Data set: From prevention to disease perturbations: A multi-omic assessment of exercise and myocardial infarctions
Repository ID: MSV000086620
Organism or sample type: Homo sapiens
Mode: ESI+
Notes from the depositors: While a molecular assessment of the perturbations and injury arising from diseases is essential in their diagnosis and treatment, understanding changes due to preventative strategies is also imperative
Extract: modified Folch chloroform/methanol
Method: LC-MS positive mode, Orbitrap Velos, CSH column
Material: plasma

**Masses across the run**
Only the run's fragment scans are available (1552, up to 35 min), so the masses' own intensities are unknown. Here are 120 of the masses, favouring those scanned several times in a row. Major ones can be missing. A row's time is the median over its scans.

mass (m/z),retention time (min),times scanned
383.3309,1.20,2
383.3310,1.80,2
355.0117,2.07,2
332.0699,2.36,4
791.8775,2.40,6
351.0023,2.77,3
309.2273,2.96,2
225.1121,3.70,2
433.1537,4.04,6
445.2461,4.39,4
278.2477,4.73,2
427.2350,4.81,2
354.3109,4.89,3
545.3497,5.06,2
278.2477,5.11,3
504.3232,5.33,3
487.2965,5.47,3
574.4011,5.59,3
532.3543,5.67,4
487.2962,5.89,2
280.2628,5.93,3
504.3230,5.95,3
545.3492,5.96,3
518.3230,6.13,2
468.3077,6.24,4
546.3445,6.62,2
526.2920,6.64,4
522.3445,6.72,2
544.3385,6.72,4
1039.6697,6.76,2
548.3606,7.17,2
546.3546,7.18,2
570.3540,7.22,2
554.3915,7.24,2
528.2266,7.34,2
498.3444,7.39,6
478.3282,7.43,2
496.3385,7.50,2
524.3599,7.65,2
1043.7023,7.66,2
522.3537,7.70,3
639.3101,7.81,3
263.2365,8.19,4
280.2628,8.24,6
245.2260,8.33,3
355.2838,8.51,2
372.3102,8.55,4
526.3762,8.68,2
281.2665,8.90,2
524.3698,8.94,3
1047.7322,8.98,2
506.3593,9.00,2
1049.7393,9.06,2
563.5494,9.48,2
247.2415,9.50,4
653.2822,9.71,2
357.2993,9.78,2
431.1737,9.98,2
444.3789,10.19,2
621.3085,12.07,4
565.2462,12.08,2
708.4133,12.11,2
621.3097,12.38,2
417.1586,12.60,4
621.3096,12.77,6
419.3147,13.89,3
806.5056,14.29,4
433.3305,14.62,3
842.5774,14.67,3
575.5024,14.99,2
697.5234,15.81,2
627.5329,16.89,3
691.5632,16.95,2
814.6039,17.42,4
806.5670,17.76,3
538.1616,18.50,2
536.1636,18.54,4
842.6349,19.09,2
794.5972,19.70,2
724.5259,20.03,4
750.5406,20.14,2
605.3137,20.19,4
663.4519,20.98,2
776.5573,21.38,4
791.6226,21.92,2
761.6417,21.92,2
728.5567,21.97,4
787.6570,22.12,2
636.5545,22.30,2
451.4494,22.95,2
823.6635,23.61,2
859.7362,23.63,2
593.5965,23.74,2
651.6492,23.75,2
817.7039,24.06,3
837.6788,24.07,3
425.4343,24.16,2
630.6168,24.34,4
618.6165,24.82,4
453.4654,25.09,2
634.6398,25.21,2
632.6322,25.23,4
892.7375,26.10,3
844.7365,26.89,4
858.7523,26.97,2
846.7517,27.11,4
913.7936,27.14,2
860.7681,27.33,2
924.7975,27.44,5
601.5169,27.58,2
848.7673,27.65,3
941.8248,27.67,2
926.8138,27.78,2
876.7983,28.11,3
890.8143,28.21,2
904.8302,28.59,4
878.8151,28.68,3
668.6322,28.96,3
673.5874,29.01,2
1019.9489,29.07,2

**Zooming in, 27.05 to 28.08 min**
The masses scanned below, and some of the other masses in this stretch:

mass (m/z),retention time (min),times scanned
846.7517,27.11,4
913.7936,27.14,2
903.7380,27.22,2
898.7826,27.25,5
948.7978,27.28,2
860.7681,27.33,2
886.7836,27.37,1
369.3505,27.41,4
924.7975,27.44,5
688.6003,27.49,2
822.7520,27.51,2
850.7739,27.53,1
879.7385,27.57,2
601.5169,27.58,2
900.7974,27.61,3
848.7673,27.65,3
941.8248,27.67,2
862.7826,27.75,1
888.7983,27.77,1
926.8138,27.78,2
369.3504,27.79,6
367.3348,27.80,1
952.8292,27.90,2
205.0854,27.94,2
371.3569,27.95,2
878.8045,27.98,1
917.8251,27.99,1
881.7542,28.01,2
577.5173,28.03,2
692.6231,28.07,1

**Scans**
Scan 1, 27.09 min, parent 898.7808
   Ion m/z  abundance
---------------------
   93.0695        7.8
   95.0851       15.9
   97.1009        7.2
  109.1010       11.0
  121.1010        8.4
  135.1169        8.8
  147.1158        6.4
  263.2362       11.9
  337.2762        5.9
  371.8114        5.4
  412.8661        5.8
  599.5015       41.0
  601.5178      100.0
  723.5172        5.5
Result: Level 3: TG 54:5 | C57H100O6 | [M+NH4]+.
Annotated peaks: 93.0695 = C7H9+ | 95.0851 = C7H11+ | 97.1009 = C7H13+ | 109.1010 = C8H13+ | 121.1010 = C9H13+ | 135.1169 = C10H15+ | 263.2362 = C18H31O+ | 599.5015 = C39H67O4+ | 601.5178 = C39H69O4+

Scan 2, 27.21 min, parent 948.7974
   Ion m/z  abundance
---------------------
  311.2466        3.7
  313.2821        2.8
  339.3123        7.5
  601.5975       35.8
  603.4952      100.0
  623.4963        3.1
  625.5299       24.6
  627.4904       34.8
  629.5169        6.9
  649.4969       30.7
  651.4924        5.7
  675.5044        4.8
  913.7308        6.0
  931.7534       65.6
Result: Tentative composition C61H106NO6+.

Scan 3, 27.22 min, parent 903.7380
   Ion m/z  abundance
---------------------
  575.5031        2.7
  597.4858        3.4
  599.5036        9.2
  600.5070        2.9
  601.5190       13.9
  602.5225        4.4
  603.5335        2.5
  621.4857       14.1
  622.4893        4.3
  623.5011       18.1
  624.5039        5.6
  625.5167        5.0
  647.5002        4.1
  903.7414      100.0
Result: Appears at about the same time as scan 1, and together they fit one molecule, C57H100O6, as [M+NH4]+ there and [M+Na]+ here. The ion is then C57H100NaO6+.
Annotated peaks: 647.5002 = C41H68NaO4+ | 903.7414 = precursor

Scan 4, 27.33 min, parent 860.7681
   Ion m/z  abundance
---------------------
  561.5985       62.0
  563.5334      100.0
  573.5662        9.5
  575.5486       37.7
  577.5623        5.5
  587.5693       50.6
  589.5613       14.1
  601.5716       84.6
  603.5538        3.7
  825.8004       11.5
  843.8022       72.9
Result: Composition C54H102NO6+; not identified further. A better scan would help confirm this.

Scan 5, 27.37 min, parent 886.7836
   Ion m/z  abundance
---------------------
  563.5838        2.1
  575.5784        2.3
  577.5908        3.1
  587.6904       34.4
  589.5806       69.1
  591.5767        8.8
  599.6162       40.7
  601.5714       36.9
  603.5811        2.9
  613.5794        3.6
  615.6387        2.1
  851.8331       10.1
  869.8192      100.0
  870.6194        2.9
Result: Tentative composition C56H104NO6+.

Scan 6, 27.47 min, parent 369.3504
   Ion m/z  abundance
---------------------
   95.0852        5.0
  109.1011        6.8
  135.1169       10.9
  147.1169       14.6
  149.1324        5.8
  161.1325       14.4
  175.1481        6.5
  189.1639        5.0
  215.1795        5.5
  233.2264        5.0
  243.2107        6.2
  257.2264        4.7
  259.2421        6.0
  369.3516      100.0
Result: Composition C27H45+; not identified further. (p = 1.00).
Annotated peaks: 95.0852 = C7H11+ | 109.1011 = C8H13+ | 135.1169 = C10H15+ | 147.1169 = C11H15+ | 149.1324 = C11H17+ | 161.1325 = C12H17+ | 175.1481 = C13H19+ | 189.1639 = C14H21+ | 215.1795 = C16H23+ | 233.2264 = C17H29+ | 243.2107 = C18H27+ | 257.2264 = C19H29+ | 259.2421 = C19H31+ | 369.3516 = precursor

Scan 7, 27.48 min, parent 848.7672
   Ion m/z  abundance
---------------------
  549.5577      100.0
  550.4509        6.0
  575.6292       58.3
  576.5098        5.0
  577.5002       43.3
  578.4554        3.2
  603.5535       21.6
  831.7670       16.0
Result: Tentative composition C53H102NO6+.
Annotated peaks: 549.5577 = C37H73O2+ | 603.5535 = C36H75O6+ | 831.7670 = C53H101NO5+•

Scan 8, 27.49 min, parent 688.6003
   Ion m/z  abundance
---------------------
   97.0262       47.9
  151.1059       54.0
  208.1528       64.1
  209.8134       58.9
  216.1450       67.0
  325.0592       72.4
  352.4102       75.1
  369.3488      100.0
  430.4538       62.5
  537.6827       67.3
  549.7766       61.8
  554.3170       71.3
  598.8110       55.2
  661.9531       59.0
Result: cholesteryl ester; CE 20:5; C47H74O2; [M+NH4]+.

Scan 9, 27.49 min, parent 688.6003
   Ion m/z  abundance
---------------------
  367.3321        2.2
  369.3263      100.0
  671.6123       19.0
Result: Tentative composition C47H78NO2+. A better scan would help confirm this. Much of the strong signal is not assigned to this ion.

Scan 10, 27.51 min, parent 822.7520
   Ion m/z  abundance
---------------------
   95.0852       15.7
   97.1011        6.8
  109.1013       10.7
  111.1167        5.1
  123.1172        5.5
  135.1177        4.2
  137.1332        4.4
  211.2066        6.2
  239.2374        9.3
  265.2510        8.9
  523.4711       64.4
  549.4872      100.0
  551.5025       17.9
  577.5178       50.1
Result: [M+NH4]+ of TG 48:1, C51H96O6 (rule-based lipid annotation).
Annotated peaks: 95.0852 = C7H11+ | 97.1011 = C7H13+ | 109.1013 = C8H13+ | 111.1167 = C8H15+ | 123.1172 = C9H15+ | 135.1177 = C10H15+ | 137.1332 = C10H17+ | 239.2374 = C16H31O+ | 523.4711 = C33H63O4+ | 549.4872 = C35H65O4+ | 551.5025 = C35H67O4+ | 577.5178 = C37H69O4+

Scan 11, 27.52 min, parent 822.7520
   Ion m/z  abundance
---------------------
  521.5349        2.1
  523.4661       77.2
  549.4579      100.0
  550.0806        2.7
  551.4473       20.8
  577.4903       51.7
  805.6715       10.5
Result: Tentative composition C51H100NO6+. Much of the strong signal is not assigned to this ion.

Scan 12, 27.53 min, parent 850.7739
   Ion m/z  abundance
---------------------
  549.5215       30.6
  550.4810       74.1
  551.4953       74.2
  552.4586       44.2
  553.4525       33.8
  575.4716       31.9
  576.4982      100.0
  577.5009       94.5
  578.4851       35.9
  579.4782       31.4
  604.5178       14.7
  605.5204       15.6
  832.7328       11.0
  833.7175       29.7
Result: Tentative composition C53H102NO6+. What was isolated is the M+2 isotope of that ion.

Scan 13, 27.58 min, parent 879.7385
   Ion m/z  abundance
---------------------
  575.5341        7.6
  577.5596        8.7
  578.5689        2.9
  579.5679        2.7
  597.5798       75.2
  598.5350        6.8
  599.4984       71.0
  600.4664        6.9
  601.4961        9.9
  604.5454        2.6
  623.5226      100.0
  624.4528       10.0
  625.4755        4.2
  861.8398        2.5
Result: Ion C55H100NaO6+, likely [M+Na]+ of C55H100O6; structure open. A better scan would help confirm this. (p = 0.92).
Annotated peaks: 597.5798 = C38H77O4+ | 599.4984 = C37H68NaO4+

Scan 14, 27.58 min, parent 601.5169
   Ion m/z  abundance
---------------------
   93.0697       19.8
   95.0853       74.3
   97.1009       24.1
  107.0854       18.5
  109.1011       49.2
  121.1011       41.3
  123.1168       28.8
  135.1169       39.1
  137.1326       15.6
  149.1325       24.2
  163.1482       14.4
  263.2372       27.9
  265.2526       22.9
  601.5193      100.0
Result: Tentative composition C39H69O4+. (p = 0.85).
Annotated peaks: 93.0697 = C7H9+ | 95.0853 = C7H11+ | 97.1009 = C7H13+ | 107.0854 = C8H11+ | 109.1011 = C8H13+ | 121.1011 = C9H13+ | 123.1168 = C9H15+ | 135.1169 = C10H15+ | 137.1326 = C10H17+ | 149.1325 = C11H17+ | 163.1482 = C12H19+ | 263.2372 = C18H31O+ | 265.2526 = C18H33O+ | 601.5193 = precursor

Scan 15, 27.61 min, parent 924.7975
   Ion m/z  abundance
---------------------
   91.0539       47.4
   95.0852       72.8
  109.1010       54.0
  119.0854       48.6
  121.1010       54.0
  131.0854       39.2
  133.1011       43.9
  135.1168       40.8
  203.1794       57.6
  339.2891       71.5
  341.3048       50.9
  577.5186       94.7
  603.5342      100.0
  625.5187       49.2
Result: Level 3: TG 56:6 | C59H102O6 | [M+NH4]+.
Annotated peaks: 91.0539 = C7H7+ | 95.0852 = C7H11+ | 109.1010 = C8H13+ | 119.0854 = C9H11+ | 121.1010 = C9H13+ | 131.0854 = C10H11+ | 133.1011 = C10H13+ | 135.1168 = C10H15+ | 203.1794 = C15H23+ | 339.2891 = C21H39O3+ | 341.3048 = C21H41O3+ | 577.5186 = C37H69O4+ | 603.5342 = C39H71O4+ | 625.5187 = C41H69O4+

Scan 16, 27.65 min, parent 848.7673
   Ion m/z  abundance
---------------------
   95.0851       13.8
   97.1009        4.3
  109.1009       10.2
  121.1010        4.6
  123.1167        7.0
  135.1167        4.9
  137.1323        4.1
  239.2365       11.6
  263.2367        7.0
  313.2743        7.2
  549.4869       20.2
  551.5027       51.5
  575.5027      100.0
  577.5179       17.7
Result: Level 3: TG 50:2 | C53H98O6 | [M+NH4]+. Only the total of carbons and double bonds is known.
Annotated peaks: 95.0851 = C7H11+ | 97.1009 = C7H13+ | 109.1009 = C8H13+ | 121.1010 = C9H13+ | 123.1167 = C9H15+ | 135.1167 = C10H15+ | 137.1323 = C10H17+ | 239.2365 = C16H31O+ | 263.2367 = C18H31O+ | 313.2743 = C19H37O3+ | 549.4869 = C35H65O4+ | 551.5027 = C35H67O4+ | 575.5027 = C37H67O4+ | 577.5179 = C37H69O4+

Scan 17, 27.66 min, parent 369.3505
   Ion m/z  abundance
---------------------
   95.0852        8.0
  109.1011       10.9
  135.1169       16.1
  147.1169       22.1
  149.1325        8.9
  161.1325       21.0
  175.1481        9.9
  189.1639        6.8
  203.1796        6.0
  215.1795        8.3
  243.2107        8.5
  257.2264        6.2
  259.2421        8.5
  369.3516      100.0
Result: Composition C27H45+; not identified further. (p = 1.00).
Annotated peaks: 95.0852 = C7H11+ | 109.1011 = C8H13+ | 135.1169 = C10H15+ | 147.1169 = C11H15+ | 149.1325 = C11H17+ | 161.1325 = C12H17+ | 175.1481 = C13H19+ | 189.1639 = C14H21+ | 203.1796 = C15H23+ | 215.1795 = C16H23+ | 243.2107 = C18H27+ | 257.2264 = C19H29+ | 259.2421 = C19H31+ | 369.3516 = precursor

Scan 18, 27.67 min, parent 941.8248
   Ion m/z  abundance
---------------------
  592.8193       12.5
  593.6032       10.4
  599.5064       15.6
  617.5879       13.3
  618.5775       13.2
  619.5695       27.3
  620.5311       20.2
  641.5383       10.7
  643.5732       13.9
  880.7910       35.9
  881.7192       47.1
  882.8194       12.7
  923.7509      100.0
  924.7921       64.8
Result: Tentative composition C59H109N2O6+. Another ion of the same compound would help confirm this.

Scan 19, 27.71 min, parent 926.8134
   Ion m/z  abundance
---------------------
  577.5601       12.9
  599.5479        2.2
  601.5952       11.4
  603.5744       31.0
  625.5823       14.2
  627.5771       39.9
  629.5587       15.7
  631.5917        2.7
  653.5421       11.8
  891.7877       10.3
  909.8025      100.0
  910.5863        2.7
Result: Composition C59H108NO6+; not identified further. A better scan would help confirm this.

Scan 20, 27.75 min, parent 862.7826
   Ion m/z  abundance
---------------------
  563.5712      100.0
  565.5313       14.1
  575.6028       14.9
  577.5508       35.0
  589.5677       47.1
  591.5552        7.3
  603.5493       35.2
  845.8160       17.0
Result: Tentative composition C54H104NO6+. A better scan would help confirm this.

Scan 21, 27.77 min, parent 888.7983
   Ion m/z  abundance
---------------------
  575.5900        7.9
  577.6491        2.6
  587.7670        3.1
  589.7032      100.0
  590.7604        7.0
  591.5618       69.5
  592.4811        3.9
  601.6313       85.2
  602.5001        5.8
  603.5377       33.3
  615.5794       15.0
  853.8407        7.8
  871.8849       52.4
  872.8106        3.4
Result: Tentative composition C56H106NO6+.

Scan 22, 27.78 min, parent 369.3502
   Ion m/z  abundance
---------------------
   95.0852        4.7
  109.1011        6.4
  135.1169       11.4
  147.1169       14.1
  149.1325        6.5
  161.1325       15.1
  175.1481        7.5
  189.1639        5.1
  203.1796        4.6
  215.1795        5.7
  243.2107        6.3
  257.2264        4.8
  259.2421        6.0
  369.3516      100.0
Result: Composition C27H45+; not identified further. (p = 1.00).
Annotated peaks: 95.0852 = C7H11+ | 109.1011 = C8H13+ | 135.1169 = C10H15+ | 147.1169 = C11H15+ | 149.1325 = C11H17+ | 161.1325 = C12H17+ | 175.1481 = C13H19+ | 189.1639 = C14H21+ | 203.1796 = C15H23+ | 215.1795 = C16H23+ | 243.2107 = C18H27+ | 257.2264 = C19H29+ | 259.2421 = C19H31+ | 369.3516 = precursor

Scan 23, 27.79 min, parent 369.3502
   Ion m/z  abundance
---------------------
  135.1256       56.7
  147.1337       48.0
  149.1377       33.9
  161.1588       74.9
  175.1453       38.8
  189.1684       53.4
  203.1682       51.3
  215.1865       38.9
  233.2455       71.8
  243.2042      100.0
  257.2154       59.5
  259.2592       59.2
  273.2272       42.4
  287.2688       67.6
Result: Tentative composition C27H45+. A better scan would help confirm this. Much of the strong signal is not assigned to this ion.

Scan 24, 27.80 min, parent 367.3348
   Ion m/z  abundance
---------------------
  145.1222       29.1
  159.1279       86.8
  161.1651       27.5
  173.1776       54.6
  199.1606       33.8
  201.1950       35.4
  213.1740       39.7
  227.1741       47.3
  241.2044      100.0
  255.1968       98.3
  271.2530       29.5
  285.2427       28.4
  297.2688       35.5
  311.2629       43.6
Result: Small ions: 161.1651 C8H21N2O+, 145.1222 C8H17O2+.

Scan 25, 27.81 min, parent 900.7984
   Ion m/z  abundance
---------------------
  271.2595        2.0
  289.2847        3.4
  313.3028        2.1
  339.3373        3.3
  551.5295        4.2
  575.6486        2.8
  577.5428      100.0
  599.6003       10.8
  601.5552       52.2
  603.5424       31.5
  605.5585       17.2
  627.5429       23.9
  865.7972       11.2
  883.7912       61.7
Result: Composition C57H106NO6+; not identified further. (p = 0.99).
Annotated peaks: 599.6003 = C41H77NO+• | 601.5552 = C40H73O3+

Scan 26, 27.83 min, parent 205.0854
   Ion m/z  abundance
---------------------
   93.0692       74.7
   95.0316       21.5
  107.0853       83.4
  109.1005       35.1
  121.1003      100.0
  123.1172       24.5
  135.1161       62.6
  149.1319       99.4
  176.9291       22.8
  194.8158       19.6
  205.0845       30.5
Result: Composition C12H13O3+; not identified further.

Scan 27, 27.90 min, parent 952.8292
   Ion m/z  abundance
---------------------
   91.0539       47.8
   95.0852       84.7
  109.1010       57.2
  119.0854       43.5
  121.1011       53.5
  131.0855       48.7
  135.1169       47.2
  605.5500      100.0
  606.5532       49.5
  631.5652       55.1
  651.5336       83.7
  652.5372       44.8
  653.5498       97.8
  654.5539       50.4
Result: [M+NH4]+ of TG 58:6, C61H106O6 (rule-based lipid annotation).
Annotated peaks: 91.0539 = C7H7+ | 95.0852 = C7H11+ | 109.1010 = C8H13+ | 119.0854 = C9H11+ | 121.1011 = C9H13+ | 131.0855 = C10H11+ | 135.1169 = C10H15+ | 605.5500 = C39H73O4+ | 631.5652 = C41H75O4+ | 651.5336 = C43H71O4+ | 653.5498 = C43H73O4+

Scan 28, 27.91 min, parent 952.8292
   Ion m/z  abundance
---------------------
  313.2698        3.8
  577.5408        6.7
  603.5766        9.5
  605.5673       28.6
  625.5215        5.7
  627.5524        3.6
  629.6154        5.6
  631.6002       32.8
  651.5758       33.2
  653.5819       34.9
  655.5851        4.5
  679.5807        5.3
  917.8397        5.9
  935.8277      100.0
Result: Composition C61H110NO6+; not identified further. A better scan would help confirm this. (p = 0.96).
Annotated peaks: 605.5673 = C43H73O+ | 625.5215 = C41H69O4+ | 631.6002 = C42H79O3+ | 935.8277 = C61H109NO5+•

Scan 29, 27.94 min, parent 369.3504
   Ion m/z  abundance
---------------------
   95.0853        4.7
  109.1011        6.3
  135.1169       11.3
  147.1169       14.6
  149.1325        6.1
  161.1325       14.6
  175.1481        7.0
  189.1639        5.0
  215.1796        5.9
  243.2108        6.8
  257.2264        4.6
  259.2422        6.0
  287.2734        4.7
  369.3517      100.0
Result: Composition C27H45+; not identified further. (p = 1.00).
Annotated peaks: 95.0853 = C7H11+ | 109.1011 = C8H13+ | 135.1169 = C10H15+ | 147.1169 = C11H15+ | 149.1325 = C11H17+ | 161.1325 = C12H17+ | 175.1481 = C13H19+ | 189.1639 = C14H21+ | 215.1796 = C16H23+ | 243.2108 = C18H27+ | 257.2264 = C19H29+ | 259.2422 = C19H31+ | 287.2734 = C21H35+ loss of C6H10 | 369.3517 = precursor

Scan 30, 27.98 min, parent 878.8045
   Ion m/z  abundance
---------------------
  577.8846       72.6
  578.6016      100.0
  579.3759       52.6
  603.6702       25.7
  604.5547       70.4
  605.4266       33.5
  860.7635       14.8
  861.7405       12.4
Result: Tentative composition C55H106NO6+. What was isolated is the M+2 isotope of that ion.

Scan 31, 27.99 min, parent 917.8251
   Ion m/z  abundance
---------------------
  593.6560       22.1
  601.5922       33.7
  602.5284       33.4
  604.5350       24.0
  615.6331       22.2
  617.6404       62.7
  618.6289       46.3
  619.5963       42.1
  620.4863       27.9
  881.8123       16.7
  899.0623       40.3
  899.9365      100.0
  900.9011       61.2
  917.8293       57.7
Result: Tentative composition C57H109N2O6+. A better scan would help confirm this.

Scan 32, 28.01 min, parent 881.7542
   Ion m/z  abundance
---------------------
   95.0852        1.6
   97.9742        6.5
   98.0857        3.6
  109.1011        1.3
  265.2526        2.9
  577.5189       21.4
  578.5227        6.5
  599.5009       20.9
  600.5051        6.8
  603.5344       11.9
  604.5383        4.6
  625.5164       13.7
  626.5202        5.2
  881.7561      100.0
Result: Ion C55H102NaO6+, likely [M+Na]+ of C55H102O6; structure open. (p = 0.95).
Annotated peaks: 95.0852 = C7H11+ | 109.1011 = C8H13+ | 265.2526 = C18H33O+ | 625.5164 = C39H70NaO4+ | 881.7561 = precursor

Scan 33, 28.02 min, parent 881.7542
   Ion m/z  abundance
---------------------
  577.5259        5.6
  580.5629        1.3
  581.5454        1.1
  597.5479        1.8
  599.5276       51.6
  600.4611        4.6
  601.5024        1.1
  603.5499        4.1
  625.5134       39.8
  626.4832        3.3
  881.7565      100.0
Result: Composition C55H102NaO6+; not identified further. A better scan would help confirm this.

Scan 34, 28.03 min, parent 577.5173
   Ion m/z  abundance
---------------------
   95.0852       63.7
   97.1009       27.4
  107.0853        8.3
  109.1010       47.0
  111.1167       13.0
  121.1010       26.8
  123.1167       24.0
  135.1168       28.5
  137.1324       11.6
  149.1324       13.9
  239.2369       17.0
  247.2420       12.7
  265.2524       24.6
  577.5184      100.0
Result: Composition C37H69O4+; not identified further. (p = 1.00).
Annotated peaks: 95.0852 = C7H11+ | 97.1009 = C7H13+ | 107.0853 = C8H11+ | 109.1010 = C8H13+ | 111.1167 = C8H15+ | 121.1010 = C9H13+ | 123.1167 = C9H15+ | 135.1168 = C10H15+ | 137.1324 = C10H17+ | 149.1324 = C11H17+ | 239.2369 = C16H31O+ | 247.2420 = C18H31+ | 265.2524 = C18H33O+ | 577.5184 = precursor

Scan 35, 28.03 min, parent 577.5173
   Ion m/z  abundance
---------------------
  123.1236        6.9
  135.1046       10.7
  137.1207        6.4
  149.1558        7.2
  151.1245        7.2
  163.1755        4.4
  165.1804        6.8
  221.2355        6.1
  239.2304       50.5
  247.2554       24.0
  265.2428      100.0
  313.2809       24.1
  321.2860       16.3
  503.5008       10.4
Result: Tentative composition C37H69O4+. A better scan would help confirm this.

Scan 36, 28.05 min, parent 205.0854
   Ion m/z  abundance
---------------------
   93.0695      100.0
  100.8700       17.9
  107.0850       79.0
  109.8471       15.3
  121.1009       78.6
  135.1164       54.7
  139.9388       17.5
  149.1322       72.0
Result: Composition C12H13O3+; not identified further. (p = 0.97).
Annotated peaks: 93.0695 = C7H9+ | 107.0850 = C8H11+ loss of C4H2O3 | 121.1009 = C9H13+ loss of C3O3

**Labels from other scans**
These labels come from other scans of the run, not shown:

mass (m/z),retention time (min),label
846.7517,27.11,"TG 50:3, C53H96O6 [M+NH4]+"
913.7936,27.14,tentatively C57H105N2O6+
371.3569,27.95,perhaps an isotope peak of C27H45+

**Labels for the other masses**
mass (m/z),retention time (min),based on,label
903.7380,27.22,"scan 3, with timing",probably [M+Na]+ of the molecule that gives 898.7826 (TG 54:5)
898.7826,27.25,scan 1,"TG 54:5, C57H100O6 [M+NH4]+"
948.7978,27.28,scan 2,tentatively C61H106NO6+
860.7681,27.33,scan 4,probably C54H102NO6+
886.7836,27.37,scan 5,tentatively C56H104NO6+
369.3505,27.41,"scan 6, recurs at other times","C27H45+ (perhaps background, or a peak's tail)"
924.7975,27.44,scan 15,"TG 56:6, C59H102O6 [M+NH4]+"
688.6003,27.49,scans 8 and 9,"CE 20:5, C47H74O2 [M+NH4]+"
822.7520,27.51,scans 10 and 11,"TG 48:1, C51H96O6 [M+NH4]+"
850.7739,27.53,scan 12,perhaps an isotope peak of C53H102NO6+
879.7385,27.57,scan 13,probably C55H100O6 [M+Na]+
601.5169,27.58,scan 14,tentatively C39H69O4+
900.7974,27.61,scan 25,C57H106NO6+
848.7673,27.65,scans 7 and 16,"TG 50:2, C53H98O6 [M+NH4]+"
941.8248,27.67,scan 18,tentatively C59H109N2O6+
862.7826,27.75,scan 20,tentatively C54H104NO6+
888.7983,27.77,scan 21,tentatively C56H106NO6+
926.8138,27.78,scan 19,probably C59H108NO6+
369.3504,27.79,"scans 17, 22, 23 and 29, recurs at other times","C27H45+ (perhaps background, or a peak's tail)"
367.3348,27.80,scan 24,unassigned
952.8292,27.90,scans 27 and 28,"TG 58:6, C61H106O6 [M+NH4]+"
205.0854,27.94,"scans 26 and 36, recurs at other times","probably C12H13O3+ (perhaps background, or a peak's tail)"
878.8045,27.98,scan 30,perhaps an isotope peak of C55H106NO6+
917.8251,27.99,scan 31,tentatively C57H109N2O6+
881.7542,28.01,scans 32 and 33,probably C55H102O6 [M+Na]+
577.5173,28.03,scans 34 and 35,C37H69O4+
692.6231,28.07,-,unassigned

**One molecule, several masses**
- At 27.25 min, 2 masses probably come from one molecule, TG 54:5 (C57H100O6): 898.7826 [M+NH4]+ and 903.7380 [M+Na]+.